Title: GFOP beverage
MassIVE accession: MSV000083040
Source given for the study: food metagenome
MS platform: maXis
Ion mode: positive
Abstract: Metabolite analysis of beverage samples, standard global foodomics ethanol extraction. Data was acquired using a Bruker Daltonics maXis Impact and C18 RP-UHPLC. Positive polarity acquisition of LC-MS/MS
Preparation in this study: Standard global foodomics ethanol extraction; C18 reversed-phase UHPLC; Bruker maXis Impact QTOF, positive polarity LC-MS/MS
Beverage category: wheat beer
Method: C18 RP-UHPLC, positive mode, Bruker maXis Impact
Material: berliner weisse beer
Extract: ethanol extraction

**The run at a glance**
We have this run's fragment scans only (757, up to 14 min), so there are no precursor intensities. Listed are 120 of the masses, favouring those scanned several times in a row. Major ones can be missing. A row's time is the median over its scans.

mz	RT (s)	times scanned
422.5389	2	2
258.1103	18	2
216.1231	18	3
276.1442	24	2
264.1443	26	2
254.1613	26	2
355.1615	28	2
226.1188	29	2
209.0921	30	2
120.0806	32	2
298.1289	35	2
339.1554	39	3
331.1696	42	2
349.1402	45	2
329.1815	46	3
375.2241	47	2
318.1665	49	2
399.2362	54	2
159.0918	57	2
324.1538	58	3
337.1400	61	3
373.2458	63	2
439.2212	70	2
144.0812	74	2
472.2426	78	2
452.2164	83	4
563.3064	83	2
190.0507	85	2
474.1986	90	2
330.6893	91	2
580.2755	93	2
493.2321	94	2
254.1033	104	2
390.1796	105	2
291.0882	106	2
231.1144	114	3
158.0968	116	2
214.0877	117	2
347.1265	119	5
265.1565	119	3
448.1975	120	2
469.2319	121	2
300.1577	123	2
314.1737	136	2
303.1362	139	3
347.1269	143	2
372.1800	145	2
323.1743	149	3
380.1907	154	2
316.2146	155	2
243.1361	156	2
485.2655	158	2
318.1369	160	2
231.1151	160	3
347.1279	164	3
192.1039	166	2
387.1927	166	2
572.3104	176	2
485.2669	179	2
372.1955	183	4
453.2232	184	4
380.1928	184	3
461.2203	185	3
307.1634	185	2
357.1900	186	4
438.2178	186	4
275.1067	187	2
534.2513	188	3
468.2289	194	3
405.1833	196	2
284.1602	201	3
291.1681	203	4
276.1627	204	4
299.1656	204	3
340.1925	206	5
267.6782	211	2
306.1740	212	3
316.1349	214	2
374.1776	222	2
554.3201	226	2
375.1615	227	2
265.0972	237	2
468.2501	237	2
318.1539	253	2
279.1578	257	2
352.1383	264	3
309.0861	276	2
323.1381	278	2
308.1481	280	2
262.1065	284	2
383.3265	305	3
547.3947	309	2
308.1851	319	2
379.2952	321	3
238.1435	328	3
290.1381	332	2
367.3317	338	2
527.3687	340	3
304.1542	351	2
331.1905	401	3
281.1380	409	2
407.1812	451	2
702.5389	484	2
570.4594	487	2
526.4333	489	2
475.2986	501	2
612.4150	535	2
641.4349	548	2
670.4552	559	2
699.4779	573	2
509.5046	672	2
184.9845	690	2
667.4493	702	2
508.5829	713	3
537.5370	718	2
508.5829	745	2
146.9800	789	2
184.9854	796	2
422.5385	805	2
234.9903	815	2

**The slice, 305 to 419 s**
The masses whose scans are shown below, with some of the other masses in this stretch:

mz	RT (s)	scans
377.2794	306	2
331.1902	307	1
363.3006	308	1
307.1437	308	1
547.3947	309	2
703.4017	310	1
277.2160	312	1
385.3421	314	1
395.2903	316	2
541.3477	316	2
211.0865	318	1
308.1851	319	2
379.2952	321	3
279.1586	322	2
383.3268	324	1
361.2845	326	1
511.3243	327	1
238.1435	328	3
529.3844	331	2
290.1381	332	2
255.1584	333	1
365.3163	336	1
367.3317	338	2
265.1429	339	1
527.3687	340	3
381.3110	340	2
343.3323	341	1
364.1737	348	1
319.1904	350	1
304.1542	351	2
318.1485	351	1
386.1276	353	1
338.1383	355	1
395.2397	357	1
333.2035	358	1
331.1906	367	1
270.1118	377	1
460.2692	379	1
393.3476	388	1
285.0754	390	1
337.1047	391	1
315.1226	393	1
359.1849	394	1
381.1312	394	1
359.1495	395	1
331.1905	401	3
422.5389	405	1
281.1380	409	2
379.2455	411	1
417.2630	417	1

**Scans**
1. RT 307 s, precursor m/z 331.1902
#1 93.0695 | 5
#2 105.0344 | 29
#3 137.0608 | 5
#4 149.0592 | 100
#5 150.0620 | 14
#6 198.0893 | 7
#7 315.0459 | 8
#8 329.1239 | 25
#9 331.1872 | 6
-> Ion formula probably C18H28NaO4+. Confidence 0.70.
Peak assignments:
- 93.0695 C7H9+
- 105.0344 C7H5O+
- 137.0608 C8H9O2+
- 149.0592 C9H9O2+
- 331.1872 C18H28NaO4+ precursor
Possible structures for C18H28O4 [M+Na]+ (probability):
- 0.34 2-(2-heptoxyethoxy)ethyl benzoate, CCCCCCCOCCOCCOC(=O)c1ccccc1
- 0.66 none of these

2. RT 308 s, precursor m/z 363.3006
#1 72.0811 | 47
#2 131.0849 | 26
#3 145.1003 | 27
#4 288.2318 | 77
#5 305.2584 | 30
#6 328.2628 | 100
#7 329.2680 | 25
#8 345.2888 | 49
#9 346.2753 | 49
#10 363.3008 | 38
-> A weak lead: FA 18:4;O amide of putrescine, C22H38N2O2, [M+H]+. Confidence 0.74.
Peak assignments:
- 72.0811 C4H10N+
- 131.0849 C10H11+
- 145.1003 C11H13+
- 288.2318 C19H30NO+
- 305.2584 C19H33N2O+
- 328.2628 C22H34NO+
- 345.2888 C22H37N2O+
- 346.2753 C22H36NO2+
- 363.3008 C22H39N2O2+ precursor

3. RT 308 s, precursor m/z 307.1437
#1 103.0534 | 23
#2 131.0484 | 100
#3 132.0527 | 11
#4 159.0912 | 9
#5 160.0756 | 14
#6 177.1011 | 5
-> [M+H]+ of C19H18N2O2; best candidate, uncertain: N-[2-(5-hydroxy-1H-indol-3-yl)ethyl]-3-phenylprop-2-enamide, O=C(C=Cc1ccccc1)NCCc1c[nH]c2ccc(O)cc12. Confidence 0.61. Likely class: Indoles and derivatives.
Peak assignments:
- 103.0534 C8H7+
- 131.0484 C9H7O+
- 159.0912 C10H11N2+
- 160.0756 C10H10NO+
- 177.1011 C10H13N2O+
Possible structures for C19H18N2O2 [M+H]+ (probability):
- 0.61 N-[2-(5-hydroxy-1H-indol-3-yl)ethyl]-3-phenylprop-2-enamide, O=C(C=Cc1ccccc1)NCCc1c[nH]c2ccc(O)cc12
- 0.39 none of these

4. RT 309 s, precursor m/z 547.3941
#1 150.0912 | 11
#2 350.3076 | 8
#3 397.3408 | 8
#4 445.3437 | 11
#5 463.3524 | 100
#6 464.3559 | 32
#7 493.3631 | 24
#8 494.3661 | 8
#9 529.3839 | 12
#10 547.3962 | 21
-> Likely formula C28H54N2O8 ([M+H]+, ion C28H55N2O8+). Confidence 0.91.
Peak assignments:
- 150.0912 C9H12NO+
- 350.3076 C22H40NO2+
- 397.3408 C23H45N2O3+
- 445.3437 C27H45N2O3+
- 463.3524 C27H47N2O4+
- 493.3631 C28H49N2O5+
- 529.3839 C28H53N2O7+
- 547.3962 C28H55N2O8+ precursor

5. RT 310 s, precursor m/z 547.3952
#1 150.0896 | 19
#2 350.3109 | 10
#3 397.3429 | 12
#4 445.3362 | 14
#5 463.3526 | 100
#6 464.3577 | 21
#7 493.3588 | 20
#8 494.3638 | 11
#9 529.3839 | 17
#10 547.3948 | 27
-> Likely formula C28H54N2O8 ([M+H]+, ion C28H55N2O8+). Confidence 0.89.
Peak assignments:
- 397.3429 C23H45N2O3+
- 463.3526 C27H47N2O4+
- 494.3638 C25H52NO8+
- 529.3839 C28H53N2O7+
- 547.3948 C28H55N2O8+ precursor

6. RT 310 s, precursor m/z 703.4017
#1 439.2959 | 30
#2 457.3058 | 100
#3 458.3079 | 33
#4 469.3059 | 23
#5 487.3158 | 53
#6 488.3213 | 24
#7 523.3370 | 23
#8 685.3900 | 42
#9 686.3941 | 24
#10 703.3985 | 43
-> Ranked ion formulas (unconfirmed): C34H59N2O13+, score 0.14. Mass differences fit H2O to 685.3900, C6H12O6 to 523.3370.

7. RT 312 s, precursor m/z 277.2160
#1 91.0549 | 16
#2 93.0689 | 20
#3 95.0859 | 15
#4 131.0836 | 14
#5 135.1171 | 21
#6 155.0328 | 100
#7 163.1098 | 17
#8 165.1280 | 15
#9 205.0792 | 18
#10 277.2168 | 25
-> Composition C18H29O2+; not identified further. Confidence 0.98.
Peak assignments:
- 91.0549 C7H7+
- 93.0689 C7H9+
- 95.0859 C7H11+
- 135.1171 C10H15+
- 165.1280 C11H17O+
- 277.2168 C18H29O2+ precursor

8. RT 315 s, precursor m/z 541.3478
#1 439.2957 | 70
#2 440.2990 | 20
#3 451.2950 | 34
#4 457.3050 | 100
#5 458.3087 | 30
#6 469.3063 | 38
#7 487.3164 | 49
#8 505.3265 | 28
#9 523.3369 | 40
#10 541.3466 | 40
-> Likely formula C28H48N2O8 ([M+H]+, ion C28H49N2O8+). Confidence 0.75.
Peak assignments:
- 439.2957 C27H39N2O3+
- 451.2950 C28H39N2O3+
- 457.3050 C27H41N2O4+
- 469.3063 C28H41N2O4+
- 487.3164 C28H43N2O5+
- 505.3265 C28H45N2O6+
- 523.3369 C28H47N2O7+
- 541.3466 C28H49N2O8+ precursor

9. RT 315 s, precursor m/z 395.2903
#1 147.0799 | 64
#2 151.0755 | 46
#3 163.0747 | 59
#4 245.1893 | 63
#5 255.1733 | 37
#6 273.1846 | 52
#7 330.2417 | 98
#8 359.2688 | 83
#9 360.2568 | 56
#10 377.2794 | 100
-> Likely formula C22H38N2O4 ([M+H]+, ion C22H39N2O4+). This scan alone may not settle the call. Confidence 0.75.
Peak assignments:
- 147.0799 C10H11O+
- 151.0755 C9H11O2+
- 163.0747 C10H11O2+
- 245.1893 C17H25O+
- 330.2417 C21H32NO2+
- 359.2688 C22H35N2O2+
- 360.2568 C22H34NO3+
- 377.2794 C22H37N2O3+

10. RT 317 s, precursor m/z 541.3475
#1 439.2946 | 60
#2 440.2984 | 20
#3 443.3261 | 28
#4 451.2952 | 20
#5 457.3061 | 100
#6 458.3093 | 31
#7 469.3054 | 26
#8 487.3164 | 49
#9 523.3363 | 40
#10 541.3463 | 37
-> Likely formula C28H48N2O8 ([M+H]+, ion C28H49N2O8+). Confidence 0.74.
Peak assignments:
- 439.2946 C27H39N2O3+
- 443.3261 C27H43N2O3+
- 451.2952 C28H39N2O3+
- 457.3061 C27H41N2O4+
- 469.3054 C28H41N2O4+
- 487.3164 C28H43N2O5+
- 523.3363 C28H47N2O7+
- 541.3463 C28H49N2O8+ precursor

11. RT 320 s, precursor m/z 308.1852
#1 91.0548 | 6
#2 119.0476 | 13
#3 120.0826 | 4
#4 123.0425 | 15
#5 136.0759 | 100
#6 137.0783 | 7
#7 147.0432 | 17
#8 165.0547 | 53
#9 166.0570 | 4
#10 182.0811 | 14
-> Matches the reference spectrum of Tyr-C8:0. Formula C17H25NO4, ion [M+H]+, structure CCCCCCCC(=O)NC(Cc1ccc(O)cc1)C(=O)O. Compound class: Carboxylic acids and derivatives.
Peak assignments:
- 91.0548 C7H7+ benzyl/tropylium
- 119.0476 C8H7O+
- 123.0425 C7H7O2+
- 136.0759 C8H10NO+ tyrosine immonium
- 147.0432 C9H7O2+
- 165.0547 C9H9O3+ (*C(Cc1ccc(O)cc1)C(=O)O)
- 182.0811 C9H12NO3+ (*NC(Cc1ccc(O)cc1)C(=O)O)

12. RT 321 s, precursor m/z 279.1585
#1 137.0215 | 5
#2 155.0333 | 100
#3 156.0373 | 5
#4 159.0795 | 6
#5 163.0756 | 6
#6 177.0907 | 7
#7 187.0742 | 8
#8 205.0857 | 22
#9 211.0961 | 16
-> [M+H]+ of C16H22O4; best candidate, uncertain: CC(C)=CCC1=C(O)C(O)(CC=C(C)C)C(=O)CC1=O. Confidence 0.53.
Peak assignments:
- 155.0333 C7H7O4+
- 159.0795 C11H11O+
- 163.0756 C10H11O2+
- 177.0907 C11H13O2+
- 205.0857 C12H13O3+
- 211.0961 C11H15O4+
Possible structures for C16H22O4 [M+H]+ (probability):
- 0.53 CC(C)=CCC1=C(O)C(O)(CC=C(C)C)C(=O)CC1=O
- 0.47 none of these

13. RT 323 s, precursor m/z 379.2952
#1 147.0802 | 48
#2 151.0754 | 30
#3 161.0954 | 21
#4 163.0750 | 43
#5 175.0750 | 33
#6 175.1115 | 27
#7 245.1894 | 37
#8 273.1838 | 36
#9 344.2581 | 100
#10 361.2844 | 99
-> Ion formula probably C22H39N2O3+. Confidence 0.54.
Peak assignments:
- 147.0802 C10H11O+
- 151.0754 C9H11O2+
- 161.0954 C11H13O+
- 163.0750 C10H11O2+
- 175.0750 C11H11O2+
- 175.1115 C12H15O+
- 245.1894 C17H25O+
- 344.2581 C22H34NO2+
- 361.2844 C22H37N2O2+

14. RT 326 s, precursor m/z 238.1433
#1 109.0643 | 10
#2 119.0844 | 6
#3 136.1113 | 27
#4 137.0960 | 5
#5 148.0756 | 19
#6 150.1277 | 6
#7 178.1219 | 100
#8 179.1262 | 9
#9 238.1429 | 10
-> Likely formula C13H19NO3 ([M+H]+, ion C13H20NO3+). Confidence 0.86.
Peak assignments:
- 109.0643 C7H9O+
- 119.0844 C9H11+
- 136.1113 C9H14N+
- 137.0960 C9H13O+
- 148.0756 C9H10NO+
- 150.1277 C10H16N+
- 178.1219 C11H16NO+
- 238.1429 C13H20NO3+ precursor

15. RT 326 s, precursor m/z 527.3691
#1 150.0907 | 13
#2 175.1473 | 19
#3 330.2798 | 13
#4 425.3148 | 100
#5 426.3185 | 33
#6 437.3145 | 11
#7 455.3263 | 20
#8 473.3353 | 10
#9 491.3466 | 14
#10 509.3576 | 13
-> Likely formula C28H50N2O7 ([M+H]+, ion C28H51N2O7+). Confidence 0.85.
Peak assignments:
- 150.0907 C9H12NO+
- 175.1473 C13H19+
- 330.2798 C22H36NO+
- 425.3148 C27H41N2O2+
- 437.3145 C28H41N2O2+
- 455.3263 C28H43N2O3+
- 473.3353 C28H45N2O4+
- 491.3466 C28H47N2O5+
- 509.3576 C28H49N2O6+

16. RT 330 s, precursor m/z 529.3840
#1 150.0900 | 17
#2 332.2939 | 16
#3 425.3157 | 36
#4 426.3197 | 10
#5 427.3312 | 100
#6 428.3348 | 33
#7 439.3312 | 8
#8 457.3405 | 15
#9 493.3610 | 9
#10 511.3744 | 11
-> Ion formula probably C28H53N2O7+. Confidence 0.69.
Peak assignments:
- 150.0900 C9H12NO+
- 332.2939 C22H38NO+
- 425.3157 C27H41N2O2+
- 427.3312 C27H43N2O2+
- 439.3312 C28H43N2O2+
- 457.3405 C28H45N2O3+
- 493.3610 C28H49N2O5+
- 511.3744 C28H51N2O6+

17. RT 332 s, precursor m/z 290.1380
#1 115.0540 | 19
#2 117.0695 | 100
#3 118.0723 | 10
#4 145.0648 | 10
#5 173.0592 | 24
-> Composition C16H20NO4+; not identified further. Confidence 1.00. Likely class: Carboxylic acids and derivatives.
Peak assignments:
- 115.0540 C9H7+
- 117.0695 C9H9+
- 145.0648 C10H9O+
- 173.0592 C11H9O2+

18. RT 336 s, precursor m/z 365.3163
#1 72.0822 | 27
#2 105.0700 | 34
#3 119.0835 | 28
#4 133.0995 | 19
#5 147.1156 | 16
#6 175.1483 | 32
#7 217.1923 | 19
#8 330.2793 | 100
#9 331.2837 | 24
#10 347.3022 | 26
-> A weak lead: FA 18:3;O amide of putrescine, C22H40N2O2, [M+H]+. Confidence 0.84.
Peak assignments:
- 72.0822 C4H10N+
- 105.0700 C8H9+
- 147.1156 C11H15+
- 175.1483 C13H19+
- 217.1923 C11H25N2O2+
- 330.2793 C22H36NO+

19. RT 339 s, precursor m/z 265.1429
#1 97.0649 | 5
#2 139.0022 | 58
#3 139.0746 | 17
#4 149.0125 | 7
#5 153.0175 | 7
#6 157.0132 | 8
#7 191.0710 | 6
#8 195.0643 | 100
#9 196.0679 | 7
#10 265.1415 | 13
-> Ion formula probably C15H21O4+. Confidence 0.53.
Peak assignments:
- 97.0649 C6H9O+
- 139.0746 C8H11O2+
- 153.0175 C7H5O4+
- 191.0710 C11H11O3+
- 195.0643 C10H11O4+
- 265.1415 C15H21O4+ precursor

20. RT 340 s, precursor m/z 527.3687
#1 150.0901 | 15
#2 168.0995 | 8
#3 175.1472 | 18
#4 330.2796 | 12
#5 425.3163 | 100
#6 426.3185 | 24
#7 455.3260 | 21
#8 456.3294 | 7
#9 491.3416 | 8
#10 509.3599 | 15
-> Likely formula C28H50N2O7 ([M+H]+, ion C28H51N2O7+). Confidence 0.85.
Peak assignments:
- 150.0901 C9H12NO+
- 175.1472 C13H19+
- 330.2796 C22H36NO+
- 425.3163 C27H41N2O2+
- 455.3260 C28H43N2O3+
- 509.3599 C28H49N2O6+

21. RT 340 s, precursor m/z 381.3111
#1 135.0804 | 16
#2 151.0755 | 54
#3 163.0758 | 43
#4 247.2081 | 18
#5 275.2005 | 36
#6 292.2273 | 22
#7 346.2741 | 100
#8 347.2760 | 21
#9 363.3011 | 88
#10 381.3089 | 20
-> Ion formula probably C22H41N2O3+. Confidence 0.55.
Peak assignments:
- 135.0804 C9H11O+
- 151.0755 C9H11O2+
- 163.0758 C10H11O2+
- 247.2081 C17H27O+
- 292.2273 C18H30NO2+
- 346.2741 C22H36NO2+
- 363.3011 C22H39N2O2+
- 381.3089 C22H41N2O3+ precursor

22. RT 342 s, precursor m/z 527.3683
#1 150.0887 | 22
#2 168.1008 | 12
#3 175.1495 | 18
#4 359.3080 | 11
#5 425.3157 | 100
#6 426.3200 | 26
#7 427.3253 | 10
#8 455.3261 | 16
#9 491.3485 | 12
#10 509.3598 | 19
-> Likely formula C28H50N2O7 ([M+H]+, ion C28H51N2O7+). Confidence 0.83.
Peak assignments:
- 168.1008 C9H14NO2+
- 175.1495 C13H19+
- 359.3080 C23H39N2O+
- 425.3157 C27H41N2O2+
- 455.3261 C28H43N2O3+
- 491.3485 C28H47N2O5+
- 509.3598 C28H49N2O6+

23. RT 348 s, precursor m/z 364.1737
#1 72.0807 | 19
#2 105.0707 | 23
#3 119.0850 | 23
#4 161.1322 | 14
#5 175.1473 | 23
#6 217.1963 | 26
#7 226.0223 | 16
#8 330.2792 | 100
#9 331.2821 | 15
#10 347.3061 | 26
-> Low-mass fragments fit 105.0707 C8H9+, 72.0807 C4H10N+.

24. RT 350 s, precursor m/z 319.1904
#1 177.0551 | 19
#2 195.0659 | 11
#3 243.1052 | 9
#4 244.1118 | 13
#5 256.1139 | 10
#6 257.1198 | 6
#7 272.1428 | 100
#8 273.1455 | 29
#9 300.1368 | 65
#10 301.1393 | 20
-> Ion formula probably C19H27O4+. Confidence 0.59.
Peak assignments:
- 177.0551 C10H9O3+
- 195.0659 C10H11O4+
- 257.1198 C16H17O3+

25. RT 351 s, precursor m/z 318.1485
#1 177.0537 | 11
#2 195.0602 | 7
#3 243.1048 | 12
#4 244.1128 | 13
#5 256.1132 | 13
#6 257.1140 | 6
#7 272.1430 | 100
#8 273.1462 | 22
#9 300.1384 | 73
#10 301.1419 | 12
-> Likely formula C21H19NO2 ([M+H]+, ion C21H20NO2+). Confidence 0.70.
Peak assignments:
- 244.1128 C18H14N+
- 256.1132 C19H14N+
- 272.1430 C20H18N+
- 300.1384 C21H18NO+

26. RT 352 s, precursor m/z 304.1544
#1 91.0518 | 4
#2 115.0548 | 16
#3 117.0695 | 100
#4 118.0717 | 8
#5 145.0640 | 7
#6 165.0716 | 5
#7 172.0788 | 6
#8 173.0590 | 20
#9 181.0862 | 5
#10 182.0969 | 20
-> Likely formula C17H21NO4 ([M+H]+, ion C17H22NO4+). Confidence 0.92. Likely class: Carboxylic acids and derivatives.
Peak assignments:
- 115.0548 C9H7+
- 117.0695 C9H9+
- 145.0640 C10H9O+
- 173.0590 C11H9O2+
- 181.0862 C10H13O3+
- 182.0969 C13H12N+

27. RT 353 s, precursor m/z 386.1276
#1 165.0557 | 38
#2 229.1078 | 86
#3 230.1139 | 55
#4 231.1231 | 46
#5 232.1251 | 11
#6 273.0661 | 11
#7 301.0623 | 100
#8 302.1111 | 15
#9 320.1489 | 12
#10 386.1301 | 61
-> Likely formula C18H19N5O3S ([M+H]+, ion C18H20N5O3S+). This scan alone may not settle the call. Confidence 0.89.
Peak assignments:
- 165.0557 C9H9O3+
- 229.1078 C12H13N4O+
- 231.1231 C12H15N4O+
- 273.0661 C17H9N2O2+
- 301.0623 C15H13N2O3S+
- 320.1489 C18H18N5O+
- 386.1301 C18H20N5O3S+ precursor

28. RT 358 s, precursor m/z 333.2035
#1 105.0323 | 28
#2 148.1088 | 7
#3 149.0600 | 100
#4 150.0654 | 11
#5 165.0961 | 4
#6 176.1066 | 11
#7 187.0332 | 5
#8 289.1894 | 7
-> Ion formula probably C20H29O4+. This scan alone may not settle the call. Confidence 0.79.
Peak assignments:
- 105.0323 C7H5O+
- 149.0600 C9H9O2+
Possible structures for C20H28O4 [M+H]+ (probability):
- 0.13 Hulupone, CC(C)=CCC1(CC=C(C)C)C(=O)C(O)=C(C(=O)CC(C)C)C1=O
- 0.87 none of these

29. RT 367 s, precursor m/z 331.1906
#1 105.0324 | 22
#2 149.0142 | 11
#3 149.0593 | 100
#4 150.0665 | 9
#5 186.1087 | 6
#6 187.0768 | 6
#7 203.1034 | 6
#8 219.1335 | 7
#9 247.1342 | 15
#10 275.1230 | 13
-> Ion formula probably C18H28NaO4+. Confidence 0.70.
Peak assignments:
- 149.0593 C9H9O2+
- 203.1034 C11H16NaO2+
- 219.1335 C12H20NaO2+
- 247.1342 C15H19O3+
- 275.1230 C14H20NaO4+
Possible structures for C18H28O4 [M+Na]+ (probability):
- 0.33 2-(2-heptoxyethoxy)ethyl benzoate, CCCCCCCOCCOCCOC(=O)c1ccccc1
- 0.67 none of these

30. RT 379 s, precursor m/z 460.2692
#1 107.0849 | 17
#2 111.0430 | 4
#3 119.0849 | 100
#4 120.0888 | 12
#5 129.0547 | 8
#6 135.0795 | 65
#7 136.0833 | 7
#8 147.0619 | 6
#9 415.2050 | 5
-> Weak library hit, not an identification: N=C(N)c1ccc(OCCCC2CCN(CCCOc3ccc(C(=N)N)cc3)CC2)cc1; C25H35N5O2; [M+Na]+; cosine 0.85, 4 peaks.

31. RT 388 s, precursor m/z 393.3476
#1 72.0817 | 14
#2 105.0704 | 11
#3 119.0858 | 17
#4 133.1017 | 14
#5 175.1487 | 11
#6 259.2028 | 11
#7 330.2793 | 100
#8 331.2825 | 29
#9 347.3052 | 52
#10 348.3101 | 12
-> Ion formula probably C24H45N2O2+. Confidence 0.61.
Peak assignments:
- 72.0817 C4H10N+
- 105.0704 C8H9+
- 119.0858 C9H11+
- 133.1017 C10H13+
- 175.1487 C13H19+
- 330.2793 C22H36NO+
- 347.3052 C22H39N2O+

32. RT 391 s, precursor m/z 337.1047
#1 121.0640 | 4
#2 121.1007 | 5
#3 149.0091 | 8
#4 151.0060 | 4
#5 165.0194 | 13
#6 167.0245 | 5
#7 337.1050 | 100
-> Likely Diethylene glycol dibenzoate, O=C(OCCOCCOC(=O)c1ccccc1)c1ccccc1 (C18H18O5, [M+Na]+). This ion alone may not settle the call. Confidence 0.79.
Peak assignments:
- 121.0640 C8H9O+
- 121.1007 C9H13+
- 165.0194 C8H5O4+
- 337.1050 C18H18NaO5+ precursor

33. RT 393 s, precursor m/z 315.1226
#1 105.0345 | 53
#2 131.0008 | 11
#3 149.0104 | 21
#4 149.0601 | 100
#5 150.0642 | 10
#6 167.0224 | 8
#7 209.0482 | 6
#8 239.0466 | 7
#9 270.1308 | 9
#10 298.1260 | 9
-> Appears at about the same time as scan 32, and together they fit one molecule, C18H18O5, as [M+Na]+ there and [M+H]+ here. Diethylene glycol dibenzoate, O=C(OCCOCCOC(=O)c1ccccc1)c1ccccc1 or a close isomer (C18H18O5, [M+H]+). Confidence 0.94.
Peak assignments:
- 105.0345 C7H5O+
- 149.0601 C9H9O2+
Possible structures for C18H18O5 [M+H]+ (probability):
- 0.41 Diethylene glycol dibenzoate, O=C(OCCOCCOC(=O)c1ccccc1)c1ccccc1
- 0.59 none of these

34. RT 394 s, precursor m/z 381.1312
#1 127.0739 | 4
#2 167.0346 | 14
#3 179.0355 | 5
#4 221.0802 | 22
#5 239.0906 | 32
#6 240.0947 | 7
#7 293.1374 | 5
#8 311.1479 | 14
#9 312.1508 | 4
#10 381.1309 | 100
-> Likely Triethylene glycol dibenzoate, O=C(OCCOCCOCCOC(=O)c1ccccc1)c1ccccc1 (C20H22O6, [M+Na]+). This ion alone may not settle the call. Confidence 0.83.
Peak assignments:
- 167.0346 C8H7O4+
- 179.0355 C9H7O4+
- 381.1309 C20H22NaO6+ precursor

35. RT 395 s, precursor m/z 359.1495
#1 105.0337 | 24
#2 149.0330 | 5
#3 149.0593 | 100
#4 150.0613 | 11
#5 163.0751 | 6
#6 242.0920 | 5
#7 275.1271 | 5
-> Comes out with scan 34, and the two masses fit one molecule, C20H22O6, as [M+Na]+ there and [M+H]+ here. Likely Triethylene glycol dibenzoate, O=C(OCCOCCOCCOC(=O)c1ccccc1)c1ccccc1 (C20H22O6, [M+H]+). Confidence 0.89.
Peak assignments:
- 105.0337 C7H5O+ benzoyl
- 149.0593 C9H9O2+ (*CCOC(=O)c1ccccc1)
- 163.0751 C10H11O2+
- 275.1271 C16H19O4+
Possible structures for C20H22O6 [M+H]+ (probability):
- 0.89 Triethylene glycol dibenzoate, O=C(OCCOCCOCCOC(=O)c1ccccc1)c1ccccc1
- 0.11 none of these

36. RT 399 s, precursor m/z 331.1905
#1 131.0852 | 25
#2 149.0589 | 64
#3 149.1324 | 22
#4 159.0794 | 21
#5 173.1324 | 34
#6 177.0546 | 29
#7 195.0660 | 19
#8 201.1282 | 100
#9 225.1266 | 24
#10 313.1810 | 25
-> Likely formula C20H26O4 ([M+H]+, ion C20H27O4+). Confidence 0.74.
Peak assignments:
- 131.0852 C10H11+
- 149.0589 C9H9O2+
- 149.1324 C11H17+
- 159.0794 C11H11O+
- 173.1324 C13H17+
- 177.0546 C10H9O3+
- 195.0660 C10H11O4+
- 201.1282 C14H17O+
- 225.1266 C16H17O+
- 313.1810 C20H25O3+

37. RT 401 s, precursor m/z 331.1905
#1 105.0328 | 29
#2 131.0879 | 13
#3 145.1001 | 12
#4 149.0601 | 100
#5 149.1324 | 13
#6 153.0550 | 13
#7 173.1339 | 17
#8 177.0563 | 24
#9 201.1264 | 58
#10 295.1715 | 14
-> Composition C20H27O4+; not identified further. Confidence 0.99.
Peak assignments:
- 105.0328 C7H5O+
- 145.1001 C11H13+
- 149.0601 C9H9O2+
- 149.1324 C11H17+
- 153.0550 C8H9O3+
- 173.1339 C13H17+
- 177.0563 C10H9O3+
- 201.1264 C14H17O+
- 295.1715 C20H23O2+

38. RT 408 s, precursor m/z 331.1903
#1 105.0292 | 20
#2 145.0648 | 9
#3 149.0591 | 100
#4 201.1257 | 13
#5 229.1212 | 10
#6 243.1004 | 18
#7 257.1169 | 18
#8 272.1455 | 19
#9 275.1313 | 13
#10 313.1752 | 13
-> Composition C20H27O4+; not identified further. Confidence 0.90.
Peak assignments:
- 145.0648 C10H9O+
- 149.0591 C9H9O2+
- 201.1257 C14H17O+
- 229.1212 C15H17O2+
- 243.1004 C15H15O3+
- 257.1169 C16H17O3+

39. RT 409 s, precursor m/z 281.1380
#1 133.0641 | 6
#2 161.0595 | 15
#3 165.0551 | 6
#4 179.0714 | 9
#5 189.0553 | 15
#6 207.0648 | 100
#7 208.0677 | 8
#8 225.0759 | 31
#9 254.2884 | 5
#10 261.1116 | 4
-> Likely formula C15H20O5 ([M+H]+, ion C15H21O5+). Confidence 0.96.
Peak assignments:
- 133.0641 C9H9O+
- 161.0595 C10H9O2+
- 165.0551 C9H9O3+
- 179.0714 C10H11O3+
- 207.0648 C11H11O4+
- 225.0759 C11H13O5+

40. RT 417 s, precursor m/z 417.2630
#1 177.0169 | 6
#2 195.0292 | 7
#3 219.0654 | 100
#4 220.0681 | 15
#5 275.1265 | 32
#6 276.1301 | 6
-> Likely formula C25H36O5 ([M+H]+, ion C25H37O5+). Confidence 0.85.
Peak assignments:
- 177.0169 C9H5O4+
- 195.0292 C9H7O5+
- 219.0654 C12H11O4+
- 275.1265 C16H19O4+

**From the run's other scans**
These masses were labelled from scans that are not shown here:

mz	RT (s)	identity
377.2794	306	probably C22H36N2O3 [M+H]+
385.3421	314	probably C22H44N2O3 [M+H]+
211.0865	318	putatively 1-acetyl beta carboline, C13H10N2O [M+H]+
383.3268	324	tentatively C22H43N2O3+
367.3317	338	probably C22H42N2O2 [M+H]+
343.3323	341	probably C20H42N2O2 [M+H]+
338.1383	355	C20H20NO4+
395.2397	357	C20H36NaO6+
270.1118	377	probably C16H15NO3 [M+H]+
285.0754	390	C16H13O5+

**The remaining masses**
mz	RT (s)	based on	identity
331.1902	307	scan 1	tentatively C18H28NaO4+
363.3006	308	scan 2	tentatively FA 18:4;O amide of putrescine, C22H38N2O2 [M+H]+
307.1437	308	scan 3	tentatively N-[2-(5-hydroxy-1H-indol-3-yl)ethyl]-3-phenylprop-2-enamide, C19H18N2O2 [M+H]+
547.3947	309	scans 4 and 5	probably C28H54N2O8 [M+H]+
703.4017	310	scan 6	unknown
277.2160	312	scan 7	C18H29O2+
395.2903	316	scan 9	probably C22H38N2O4 [M+H]+
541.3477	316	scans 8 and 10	probably C28H48N2O8 [M+H]+
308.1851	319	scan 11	putatively Tyr-C8:0, C17H25NO4 [M+H]+
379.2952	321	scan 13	tentatively C22H39N2O3+
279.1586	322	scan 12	tentatively CC(C)=CCC1=C(O)C(O)(CC=C(C)C)C(=O)CC1=O, C16H22O4 [M+H]+
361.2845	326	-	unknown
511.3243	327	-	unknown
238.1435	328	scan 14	probably C13H19NO3 [M+H]+
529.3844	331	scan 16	tentatively C28H53N2O7+
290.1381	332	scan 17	C16H20NO4+
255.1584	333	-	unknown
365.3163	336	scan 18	tentatively FA 18:3;O amide of putrescine, C22H40N2O2 [M+H]+
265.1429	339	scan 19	tentatively C15H21O4+
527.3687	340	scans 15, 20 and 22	probably C28H50N2O7 [M+H]+
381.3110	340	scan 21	tentatively C22H41N2O3+
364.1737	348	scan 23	unknown
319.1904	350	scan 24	tentatively C19H27O4+
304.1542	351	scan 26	probably C17H21NO4 [M+H]+
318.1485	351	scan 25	probably C21H19NO2 [M+H]+
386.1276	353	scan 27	probably C18H19N5O3S [M+H]+
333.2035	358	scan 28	tentatively C20H29O4+
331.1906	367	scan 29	tentatively C18H28NaO4+
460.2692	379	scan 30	unknown
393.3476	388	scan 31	tentatively C24H45N2O2+
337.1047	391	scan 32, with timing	probably [M+Na]+ of the molecule that gives 315.1226 (Diethylene glycol dibenzoate or an isomer), usually a lab contaminant
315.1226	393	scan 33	Diethylene glycol dibenzoate or an isomer, C18H18O5 [M+H]+, usually a lab contaminant
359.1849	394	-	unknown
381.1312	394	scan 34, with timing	probably [M+Na]+ of the molecule that gives 359.1495 (likely Triethylene glycol dibenzoate), usually a lab contaminant
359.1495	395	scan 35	likely Triethylene glycol dibenzoate, C20H22O6 [M+H]+, usually a lab contaminant
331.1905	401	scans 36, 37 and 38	probably C20H26O4 [M+H]+
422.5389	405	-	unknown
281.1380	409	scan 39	probably C15H20O5 [M+H]+
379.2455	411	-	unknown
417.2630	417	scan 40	probably C25H36O5 [M+H]+

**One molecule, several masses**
- At 393 s, 2 masses probably come from one molecule, Diethylene glycol dibenzoate or an isomer (C18H18O5), usually a lab contaminant: 315.1226 [M+H]+ and 337.1047 [M+Na]+.
- At 395 s, 2 masses probably come from one molecule, likely Triethylene glycol dibenzoate (C20H22O6), usually a lab contaminant: 359.1495 [M+H]+ and 381.1312 [M+Na]+.